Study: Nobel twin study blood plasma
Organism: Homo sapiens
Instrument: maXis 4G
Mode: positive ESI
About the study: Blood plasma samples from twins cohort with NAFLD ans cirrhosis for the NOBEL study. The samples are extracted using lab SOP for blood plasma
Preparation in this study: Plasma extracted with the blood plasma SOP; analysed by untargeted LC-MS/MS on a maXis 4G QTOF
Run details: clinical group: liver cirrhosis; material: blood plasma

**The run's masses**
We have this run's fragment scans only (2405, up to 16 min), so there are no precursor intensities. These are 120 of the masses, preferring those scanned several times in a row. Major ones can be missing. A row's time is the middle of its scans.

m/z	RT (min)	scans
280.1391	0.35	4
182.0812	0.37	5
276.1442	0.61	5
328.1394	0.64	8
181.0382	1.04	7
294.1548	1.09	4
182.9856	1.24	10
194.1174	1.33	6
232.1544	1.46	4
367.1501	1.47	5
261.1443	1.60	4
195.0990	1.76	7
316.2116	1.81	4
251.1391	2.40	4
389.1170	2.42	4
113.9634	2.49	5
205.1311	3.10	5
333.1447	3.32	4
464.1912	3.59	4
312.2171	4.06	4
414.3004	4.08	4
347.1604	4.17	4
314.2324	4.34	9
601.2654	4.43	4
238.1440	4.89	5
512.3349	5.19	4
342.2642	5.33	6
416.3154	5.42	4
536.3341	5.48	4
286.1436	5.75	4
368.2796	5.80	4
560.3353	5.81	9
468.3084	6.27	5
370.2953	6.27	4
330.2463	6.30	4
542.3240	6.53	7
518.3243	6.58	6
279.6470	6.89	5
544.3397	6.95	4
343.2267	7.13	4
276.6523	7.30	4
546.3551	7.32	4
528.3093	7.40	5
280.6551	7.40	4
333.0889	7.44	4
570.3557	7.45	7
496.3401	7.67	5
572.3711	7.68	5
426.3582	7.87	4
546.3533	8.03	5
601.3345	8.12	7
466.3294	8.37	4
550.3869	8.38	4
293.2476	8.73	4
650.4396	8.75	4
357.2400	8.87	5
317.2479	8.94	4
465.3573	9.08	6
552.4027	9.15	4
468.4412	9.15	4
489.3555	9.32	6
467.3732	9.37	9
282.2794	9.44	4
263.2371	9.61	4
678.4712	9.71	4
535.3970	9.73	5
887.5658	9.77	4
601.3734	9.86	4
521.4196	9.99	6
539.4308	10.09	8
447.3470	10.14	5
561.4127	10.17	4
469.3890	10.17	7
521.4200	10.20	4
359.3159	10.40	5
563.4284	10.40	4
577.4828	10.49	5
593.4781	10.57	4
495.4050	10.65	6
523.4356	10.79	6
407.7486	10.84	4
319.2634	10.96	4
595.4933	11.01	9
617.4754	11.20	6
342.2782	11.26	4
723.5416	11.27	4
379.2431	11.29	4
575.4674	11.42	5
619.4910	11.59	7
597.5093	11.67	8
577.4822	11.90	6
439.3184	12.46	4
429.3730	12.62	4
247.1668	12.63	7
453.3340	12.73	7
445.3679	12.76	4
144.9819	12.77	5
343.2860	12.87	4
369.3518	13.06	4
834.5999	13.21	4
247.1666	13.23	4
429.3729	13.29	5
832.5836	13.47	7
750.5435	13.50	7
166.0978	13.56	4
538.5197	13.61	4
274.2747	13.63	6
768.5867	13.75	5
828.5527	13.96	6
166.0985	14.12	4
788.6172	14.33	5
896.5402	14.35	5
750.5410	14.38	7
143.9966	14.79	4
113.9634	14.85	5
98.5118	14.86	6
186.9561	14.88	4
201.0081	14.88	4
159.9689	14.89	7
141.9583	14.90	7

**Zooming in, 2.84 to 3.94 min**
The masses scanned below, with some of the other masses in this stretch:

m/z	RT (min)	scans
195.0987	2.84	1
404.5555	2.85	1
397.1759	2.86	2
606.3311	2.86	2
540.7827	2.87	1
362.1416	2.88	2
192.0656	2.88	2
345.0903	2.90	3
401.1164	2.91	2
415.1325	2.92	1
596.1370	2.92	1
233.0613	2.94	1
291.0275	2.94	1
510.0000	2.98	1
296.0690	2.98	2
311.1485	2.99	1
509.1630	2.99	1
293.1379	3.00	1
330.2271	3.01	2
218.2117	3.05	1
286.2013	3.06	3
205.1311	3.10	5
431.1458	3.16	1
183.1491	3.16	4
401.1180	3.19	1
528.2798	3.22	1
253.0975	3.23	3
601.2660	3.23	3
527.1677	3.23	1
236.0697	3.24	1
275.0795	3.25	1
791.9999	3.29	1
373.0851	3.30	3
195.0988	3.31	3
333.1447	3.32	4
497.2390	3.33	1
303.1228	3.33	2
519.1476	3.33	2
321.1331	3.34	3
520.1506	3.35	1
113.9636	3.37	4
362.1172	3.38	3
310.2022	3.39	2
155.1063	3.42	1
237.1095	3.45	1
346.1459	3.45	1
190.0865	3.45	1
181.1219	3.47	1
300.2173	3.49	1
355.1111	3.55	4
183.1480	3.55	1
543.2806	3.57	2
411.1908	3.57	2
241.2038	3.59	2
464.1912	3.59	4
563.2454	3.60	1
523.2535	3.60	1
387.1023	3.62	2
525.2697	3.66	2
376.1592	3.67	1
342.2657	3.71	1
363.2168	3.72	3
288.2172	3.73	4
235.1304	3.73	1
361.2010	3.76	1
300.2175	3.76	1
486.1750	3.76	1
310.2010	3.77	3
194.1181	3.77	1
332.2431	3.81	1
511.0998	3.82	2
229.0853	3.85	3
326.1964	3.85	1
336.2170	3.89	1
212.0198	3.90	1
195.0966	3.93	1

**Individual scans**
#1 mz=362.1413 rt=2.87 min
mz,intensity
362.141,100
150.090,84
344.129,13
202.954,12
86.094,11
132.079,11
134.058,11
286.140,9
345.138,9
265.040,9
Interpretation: Losses from the precursor: H2O to 344.129. No formula scored well. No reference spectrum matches.

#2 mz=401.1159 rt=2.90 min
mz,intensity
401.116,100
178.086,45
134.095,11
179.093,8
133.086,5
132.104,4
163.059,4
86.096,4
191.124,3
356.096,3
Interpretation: By mass alone: 86.096 C5H12N+. No formula scored well. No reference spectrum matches.

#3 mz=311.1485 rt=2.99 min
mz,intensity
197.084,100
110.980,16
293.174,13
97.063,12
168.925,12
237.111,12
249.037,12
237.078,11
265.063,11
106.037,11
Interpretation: Ion formula probably C16H23O6+. A better scan would help confirm this. Much of the strong signal is not assigned to this ion.

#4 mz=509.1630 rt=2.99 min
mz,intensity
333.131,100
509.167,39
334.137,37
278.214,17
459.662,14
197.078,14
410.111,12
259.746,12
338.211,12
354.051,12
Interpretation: Composition C22H30NaO12+; not identified further.

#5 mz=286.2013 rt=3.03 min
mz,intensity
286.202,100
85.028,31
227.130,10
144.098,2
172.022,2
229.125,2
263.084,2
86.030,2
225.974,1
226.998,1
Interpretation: Composition C15H28NO4+; not identified further. Likely class: Fatty Acyls.
Peak formulas, by exact mass:
  85.028 = C4H5O2+
  286.202 = precursor

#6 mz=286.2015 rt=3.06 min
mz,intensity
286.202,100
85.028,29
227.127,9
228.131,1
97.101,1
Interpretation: Composition C15H28NO4+; not identified further. Likely class: Fatty Acyls.
Peak formulas, by exact mass:
  85.028 = C4H5O2+
  227.127 = C12H19O4+
  286.202 = precursor

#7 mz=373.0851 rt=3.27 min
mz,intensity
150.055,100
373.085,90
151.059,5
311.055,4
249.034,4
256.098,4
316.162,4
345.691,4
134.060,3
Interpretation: [M+H]+ of C18H16N2O5S, probably O=C1NC(=O)C(Cc2ccc(OCCc3ccc(C(=O)O)cn3)cc2)S1.
Candidates for C18H16N2O5S [M+H]+, with the chance of each:
  0.73 O=C1NC(=O)C(Cc2ccc(OCCc3ccc(C(=O)O)cn3)cc2)S1
  0.27 something else
Peak formulas, by exact mass:
  150.055 = C8H8NO2+
  373.085 = precursor

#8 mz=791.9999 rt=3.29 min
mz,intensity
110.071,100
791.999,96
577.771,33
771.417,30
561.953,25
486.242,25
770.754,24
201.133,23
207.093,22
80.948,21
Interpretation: By mass alone: 110.071 C5H8N3+. Possible markers: 110.071 (histidine immonium). No formula scored well. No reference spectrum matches.

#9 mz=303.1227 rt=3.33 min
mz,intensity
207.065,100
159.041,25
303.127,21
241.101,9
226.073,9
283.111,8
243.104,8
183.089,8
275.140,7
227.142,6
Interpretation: Composition C17H19O5+; not identified further. Likely class: Isocoumarans.
Peak formulas, by exact mass:
  207.065 = C11H11O4+

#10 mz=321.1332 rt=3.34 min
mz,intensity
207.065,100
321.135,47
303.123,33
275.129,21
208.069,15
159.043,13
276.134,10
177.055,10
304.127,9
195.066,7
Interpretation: [M+H]+, C17H20O6, COc1c(C)c2c(c(O)c1CC=C(C)CCC(=O)O)C(=O)OC2, mycophenolic acid [level 2]. Compound class: Organoheterocyclic compounds > Isocoumarans.
Peak formulas, by exact mass:
  159.043 = C10H7O2+
  177.055 = C10H9O3+
  207.065 = C11H11O4+
  321.135 = precursor

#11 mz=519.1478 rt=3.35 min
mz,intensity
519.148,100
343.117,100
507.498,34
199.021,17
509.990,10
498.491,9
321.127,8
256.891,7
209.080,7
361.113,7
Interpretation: C23H28NaO12+; most likely C23H28O12 as [M+Na]+. No structure assigned.
Candidates for C23H28O12 [M+Na]+, with the chance of each:
  0.25 mycophenolic acid acyl glucuronide, COc1c(C)c2c(c(O)c1CC=C(C)CCC(=O)OC1OC(C(=O)O)C(O)C(O)C1O)C(=O)OC2
  0.13 mycophenolic acid glucuronide, COc1c(C)c2c(c(OC3OC(C(=O)O)C(O)C(O)C3O)c1CC=C(C)CCC(=O)O)C(=O)OC2
  0.62 something else
Peak formulas, by exact mass:
  199.021 = C6H8NaO6+
  209.080 = C11H13O4+
  343.117 = C19H19O6+
  361.113 = C15H21O10+
  519.148 = precursor

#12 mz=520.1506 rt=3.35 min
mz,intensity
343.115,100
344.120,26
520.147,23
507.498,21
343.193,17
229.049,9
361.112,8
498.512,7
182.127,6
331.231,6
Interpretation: C23H28NaO12+; most likely C23H28O12 as [M+Na]+. No structure assigned. What was isolated is the M+1 isotope of that ion.

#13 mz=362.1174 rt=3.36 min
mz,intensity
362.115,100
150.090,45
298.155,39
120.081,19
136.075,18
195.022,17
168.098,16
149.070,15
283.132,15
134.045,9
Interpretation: Composition C17H20N3O4S+; not identified further. Likely class: Benzimidazoles.
Peak formulas, by exact mass:
  120.081 = C8H10N+
  134.045 = C4H8NO4+
  136.075 = C8H10NO+
  283.132 = C16H17N3O2+•
  298.155 = C17H20N3O2+
  362.115 = precursor

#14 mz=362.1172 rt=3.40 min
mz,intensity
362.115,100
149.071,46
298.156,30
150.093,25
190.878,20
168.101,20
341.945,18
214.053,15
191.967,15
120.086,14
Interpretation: [M+H]+ of C17H19N3O4S; best candidate, uncertain: Omeprazole sulfone, COc1ccc2nc(S(=O)(=O)Cc3ncc(C)c(OC)c3C)[nH]c2c1.

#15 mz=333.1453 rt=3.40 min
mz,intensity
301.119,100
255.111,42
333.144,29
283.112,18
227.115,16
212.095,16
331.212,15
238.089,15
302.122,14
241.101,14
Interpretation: Composition C17H21N2O5+; not identified further. A better scan would help confirm this.

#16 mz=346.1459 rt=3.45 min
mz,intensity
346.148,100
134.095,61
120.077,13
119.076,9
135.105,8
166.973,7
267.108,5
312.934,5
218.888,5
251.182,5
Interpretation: No formula scored well. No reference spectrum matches.

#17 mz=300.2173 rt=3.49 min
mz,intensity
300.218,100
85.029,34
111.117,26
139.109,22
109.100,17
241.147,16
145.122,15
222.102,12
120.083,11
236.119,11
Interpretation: Ion formula probably C16H30NO4+.

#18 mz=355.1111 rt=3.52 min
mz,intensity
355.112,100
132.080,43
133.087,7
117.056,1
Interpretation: Ion formula probably C19H19N2O3S+. A better scan would help confirm this.
Peak formulas, by exact mass:
  132.080 = C9H10N+
  355.112 = precursor

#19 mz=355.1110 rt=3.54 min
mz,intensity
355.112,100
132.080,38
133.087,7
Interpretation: Ion formula probably C19H19N2O3S+. A better scan would help confirm this.
Peak formulas, by exact mass:
  132.080 = C9H10N+
  355.112 = precursor

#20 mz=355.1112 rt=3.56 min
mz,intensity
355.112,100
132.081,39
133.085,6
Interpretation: Ion formula probably C19H19N2O3S+. A better scan would help confirm this.
Peak formulas, by exact mass:
  132.081 = C9H10N+
  355.112 = precursor

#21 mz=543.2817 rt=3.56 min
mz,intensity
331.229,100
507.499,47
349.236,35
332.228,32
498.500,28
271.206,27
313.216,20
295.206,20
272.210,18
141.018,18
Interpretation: Ion formula probably C27H43O11+.

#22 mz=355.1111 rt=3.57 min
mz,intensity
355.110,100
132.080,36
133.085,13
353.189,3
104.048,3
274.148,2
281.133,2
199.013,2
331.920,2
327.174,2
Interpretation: Ion formula probably C19H19N2O3S+.
Peak formulas, by exact mass:
  132.080 = C9H10N+
  355.110 = precursor

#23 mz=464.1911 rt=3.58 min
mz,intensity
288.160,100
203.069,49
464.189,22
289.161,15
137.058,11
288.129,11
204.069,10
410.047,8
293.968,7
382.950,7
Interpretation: Ion formula probably C23H30NO9+.

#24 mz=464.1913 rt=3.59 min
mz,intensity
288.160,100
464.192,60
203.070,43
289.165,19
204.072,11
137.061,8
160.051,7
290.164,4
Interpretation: Composition C23H30NO9+; not identified further.

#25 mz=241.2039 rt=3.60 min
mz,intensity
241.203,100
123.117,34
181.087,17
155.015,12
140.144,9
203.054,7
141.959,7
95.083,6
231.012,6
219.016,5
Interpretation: By mass alone: 140.144 C9H18N+. No formula scored well. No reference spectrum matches.

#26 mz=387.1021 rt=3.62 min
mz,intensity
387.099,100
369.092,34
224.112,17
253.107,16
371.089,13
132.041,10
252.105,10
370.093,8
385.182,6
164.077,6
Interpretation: Losses from the precursor: H2O to 369.092. No formula scored well. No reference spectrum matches.

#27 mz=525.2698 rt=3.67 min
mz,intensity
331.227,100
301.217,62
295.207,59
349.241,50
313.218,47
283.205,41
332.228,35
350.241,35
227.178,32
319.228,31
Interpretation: Ion formula probably C27H41O10+.

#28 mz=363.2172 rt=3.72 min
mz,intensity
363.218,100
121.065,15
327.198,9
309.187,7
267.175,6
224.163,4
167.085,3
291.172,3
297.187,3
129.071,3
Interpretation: C21H31O5+; most likely C21H30O5 as [M+H]+. No structure assigned.

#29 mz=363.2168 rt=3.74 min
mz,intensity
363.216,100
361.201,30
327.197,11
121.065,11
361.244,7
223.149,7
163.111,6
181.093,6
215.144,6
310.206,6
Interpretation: Ion formula probably C21H31O5+.

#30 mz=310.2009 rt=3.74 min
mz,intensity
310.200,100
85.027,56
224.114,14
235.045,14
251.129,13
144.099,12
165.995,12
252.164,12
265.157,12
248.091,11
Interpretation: Composition C17H28NO4+; not identified further. A better scan would help confirm this.

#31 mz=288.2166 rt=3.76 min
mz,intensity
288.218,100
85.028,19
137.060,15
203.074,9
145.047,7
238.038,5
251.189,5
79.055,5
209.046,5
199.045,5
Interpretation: Ion formula probably C15H30NO4+.

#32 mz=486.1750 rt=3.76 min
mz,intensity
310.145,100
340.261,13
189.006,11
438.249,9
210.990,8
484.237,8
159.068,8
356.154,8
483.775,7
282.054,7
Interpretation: Ion formula probably C23H29NNaO9+. This ion alone may not settle the call.

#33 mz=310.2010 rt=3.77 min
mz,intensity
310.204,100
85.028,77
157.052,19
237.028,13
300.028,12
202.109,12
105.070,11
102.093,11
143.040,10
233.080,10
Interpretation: By mass alone: 85.028 C4H5O2+. No formula scored well. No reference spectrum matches.

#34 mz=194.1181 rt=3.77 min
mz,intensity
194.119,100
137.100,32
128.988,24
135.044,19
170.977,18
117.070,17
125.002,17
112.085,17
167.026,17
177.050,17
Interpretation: Losses from the precursor: C3H9N to 135.044. No formula scored well. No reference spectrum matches.

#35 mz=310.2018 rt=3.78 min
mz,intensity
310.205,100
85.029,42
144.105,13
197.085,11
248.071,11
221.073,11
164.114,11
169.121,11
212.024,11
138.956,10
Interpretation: By mass alone: 85.029 C4H5O2+. No formula scored well. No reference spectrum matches.

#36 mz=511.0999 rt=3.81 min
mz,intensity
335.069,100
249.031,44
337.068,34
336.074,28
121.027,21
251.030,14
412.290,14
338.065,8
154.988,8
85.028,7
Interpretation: C23H24ClO11+; most likely C23H23ClO11 as [M+H]+. No structure assigned.

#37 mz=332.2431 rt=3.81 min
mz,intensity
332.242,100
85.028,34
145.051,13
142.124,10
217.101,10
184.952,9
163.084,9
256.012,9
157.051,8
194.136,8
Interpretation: Ion formula probably C17H34NO5+.

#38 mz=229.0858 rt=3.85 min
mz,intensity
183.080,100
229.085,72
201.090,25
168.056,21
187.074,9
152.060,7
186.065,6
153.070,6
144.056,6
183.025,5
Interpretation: Composition C14H13O3+; not identified further.
Peak formulas, by exact mass:
  153.070 = C12H9+
  168.056 = C12H8O+•
  183.080 = C13H11O+
  187.074 = C12H11O2+
  201.090 = C13H13O2+
  229.085 = precursor

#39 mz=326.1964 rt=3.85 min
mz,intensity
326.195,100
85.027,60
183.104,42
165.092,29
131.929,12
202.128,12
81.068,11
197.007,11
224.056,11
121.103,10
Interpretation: Ion formula probably C17H28NO5+. A better scan would help confirm this.

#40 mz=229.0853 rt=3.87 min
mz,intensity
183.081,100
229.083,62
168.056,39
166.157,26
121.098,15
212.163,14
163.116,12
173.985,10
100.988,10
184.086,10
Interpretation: Losses from the precursor: CH2O2 to 183.081. No formula scored well. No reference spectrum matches.

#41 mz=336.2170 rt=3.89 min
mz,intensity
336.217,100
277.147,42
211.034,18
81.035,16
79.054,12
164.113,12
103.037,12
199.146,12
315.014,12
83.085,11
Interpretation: Composition C19H30NO4+; not identified further. A better scan would help confirm this.

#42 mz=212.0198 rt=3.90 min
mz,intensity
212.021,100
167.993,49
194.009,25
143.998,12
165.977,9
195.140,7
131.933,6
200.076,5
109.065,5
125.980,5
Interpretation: Losses from the precursor: H2O to 194.009, C2H6O to 165.977. Ranked ion formulas (unconfirmed): C9H10NOS2+ 0.62. The first would be C9H9NOS2 as [M+H]+. Assuming C9H10NOS2+: assigned ions: 194.009 C9H8NS2+, 167.993 C7H6NS2+, 165.977 C7H4NS2+, 109.065 C7H9O+. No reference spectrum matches.

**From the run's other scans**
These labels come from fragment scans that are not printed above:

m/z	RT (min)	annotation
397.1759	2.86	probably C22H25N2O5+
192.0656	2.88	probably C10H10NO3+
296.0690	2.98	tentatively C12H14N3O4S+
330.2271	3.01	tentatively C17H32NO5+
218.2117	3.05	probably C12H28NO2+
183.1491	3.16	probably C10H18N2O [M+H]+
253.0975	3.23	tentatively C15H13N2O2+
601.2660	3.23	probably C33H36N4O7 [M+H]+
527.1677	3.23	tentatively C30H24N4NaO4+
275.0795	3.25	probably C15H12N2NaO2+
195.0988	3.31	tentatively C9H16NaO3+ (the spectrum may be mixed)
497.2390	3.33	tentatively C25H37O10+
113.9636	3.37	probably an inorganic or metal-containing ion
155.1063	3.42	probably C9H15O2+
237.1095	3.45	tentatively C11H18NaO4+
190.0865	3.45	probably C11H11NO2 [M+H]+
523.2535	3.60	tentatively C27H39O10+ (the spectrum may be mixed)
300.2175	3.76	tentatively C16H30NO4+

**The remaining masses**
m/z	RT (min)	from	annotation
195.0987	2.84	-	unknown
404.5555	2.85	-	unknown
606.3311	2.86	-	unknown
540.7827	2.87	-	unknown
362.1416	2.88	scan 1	unknown
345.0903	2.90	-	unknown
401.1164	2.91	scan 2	unknown
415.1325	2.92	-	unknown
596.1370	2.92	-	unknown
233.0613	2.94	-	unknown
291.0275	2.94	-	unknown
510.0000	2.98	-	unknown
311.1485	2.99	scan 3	tentatively C16H23O6+ (the spectrum may be mixed)
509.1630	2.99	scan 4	probably C22H30NaO12+
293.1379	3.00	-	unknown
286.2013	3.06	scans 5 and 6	C15H28NO4+
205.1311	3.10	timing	probably [M+Na]+ of the molecule that gives 183.1491 (C10H18N2O)
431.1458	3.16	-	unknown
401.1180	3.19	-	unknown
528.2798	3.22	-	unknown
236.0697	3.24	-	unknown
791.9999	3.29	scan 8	unknown
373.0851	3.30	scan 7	likely O=C1NC(=O)C(Cc2ccc(OCCc3ccc(C(=O)O)cn3)cc2)S1, C18H16N2O5S [M+H]+
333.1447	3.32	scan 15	probably C17H21N2O5+
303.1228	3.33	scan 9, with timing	probably [M+H-H2O]+ of the molecule that gives 321.1331 (putatively mycophenolic acid)
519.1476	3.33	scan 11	probably C23H28O12 [M+Na]+
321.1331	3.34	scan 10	putatively mycophenolic acid, C17H20O6 [M+H]+
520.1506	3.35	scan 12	perhaps an isotope peak of C23H28NaO12+
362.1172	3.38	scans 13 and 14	tentatively Omeprazole sulfone, C17H19N3O4S [M+H]+
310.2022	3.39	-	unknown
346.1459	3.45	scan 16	unknown
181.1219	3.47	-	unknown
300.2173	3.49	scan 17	tentatively C16H30NO4+
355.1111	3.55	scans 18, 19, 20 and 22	tentatively C19H19N2O3S+
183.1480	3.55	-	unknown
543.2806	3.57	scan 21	tentatively C27H43O11+
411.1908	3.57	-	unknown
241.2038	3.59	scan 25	unknown
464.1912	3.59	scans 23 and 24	tentatively C23H30NO9+
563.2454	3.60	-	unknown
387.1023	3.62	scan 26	unknown
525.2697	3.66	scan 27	tentatively C27H41O10+
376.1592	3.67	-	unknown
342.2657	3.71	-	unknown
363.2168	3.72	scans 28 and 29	probably C21H30O5 [M+H]+
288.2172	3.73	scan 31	tentatively C15H30NO4+
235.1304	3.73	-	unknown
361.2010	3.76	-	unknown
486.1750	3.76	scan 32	tentatively C23H29NNaO9+
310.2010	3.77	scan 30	probably C17H28NO4+
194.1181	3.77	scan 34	unknown
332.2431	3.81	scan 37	tentatively C17H34NO5+
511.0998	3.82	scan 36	probably C23H23ClO11 [M+H]+
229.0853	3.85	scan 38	C14H13O3+
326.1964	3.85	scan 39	tentatively C17H28NO5+
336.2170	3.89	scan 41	probably C19H30NO4+
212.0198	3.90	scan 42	unknown
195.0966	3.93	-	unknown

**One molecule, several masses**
- At 3.16 min, 2 masses probably come from one molecule, C10H18N2O: 183.1491 [M+H]+ and 205.1311 [M+Na]+.
- At 3.34 min, 2 masses probably come from one molecule, putatively mycophenolic acid (C17H20O6): 321.1331 [M+H]+ and 303.1228 [M+H-H2O]+.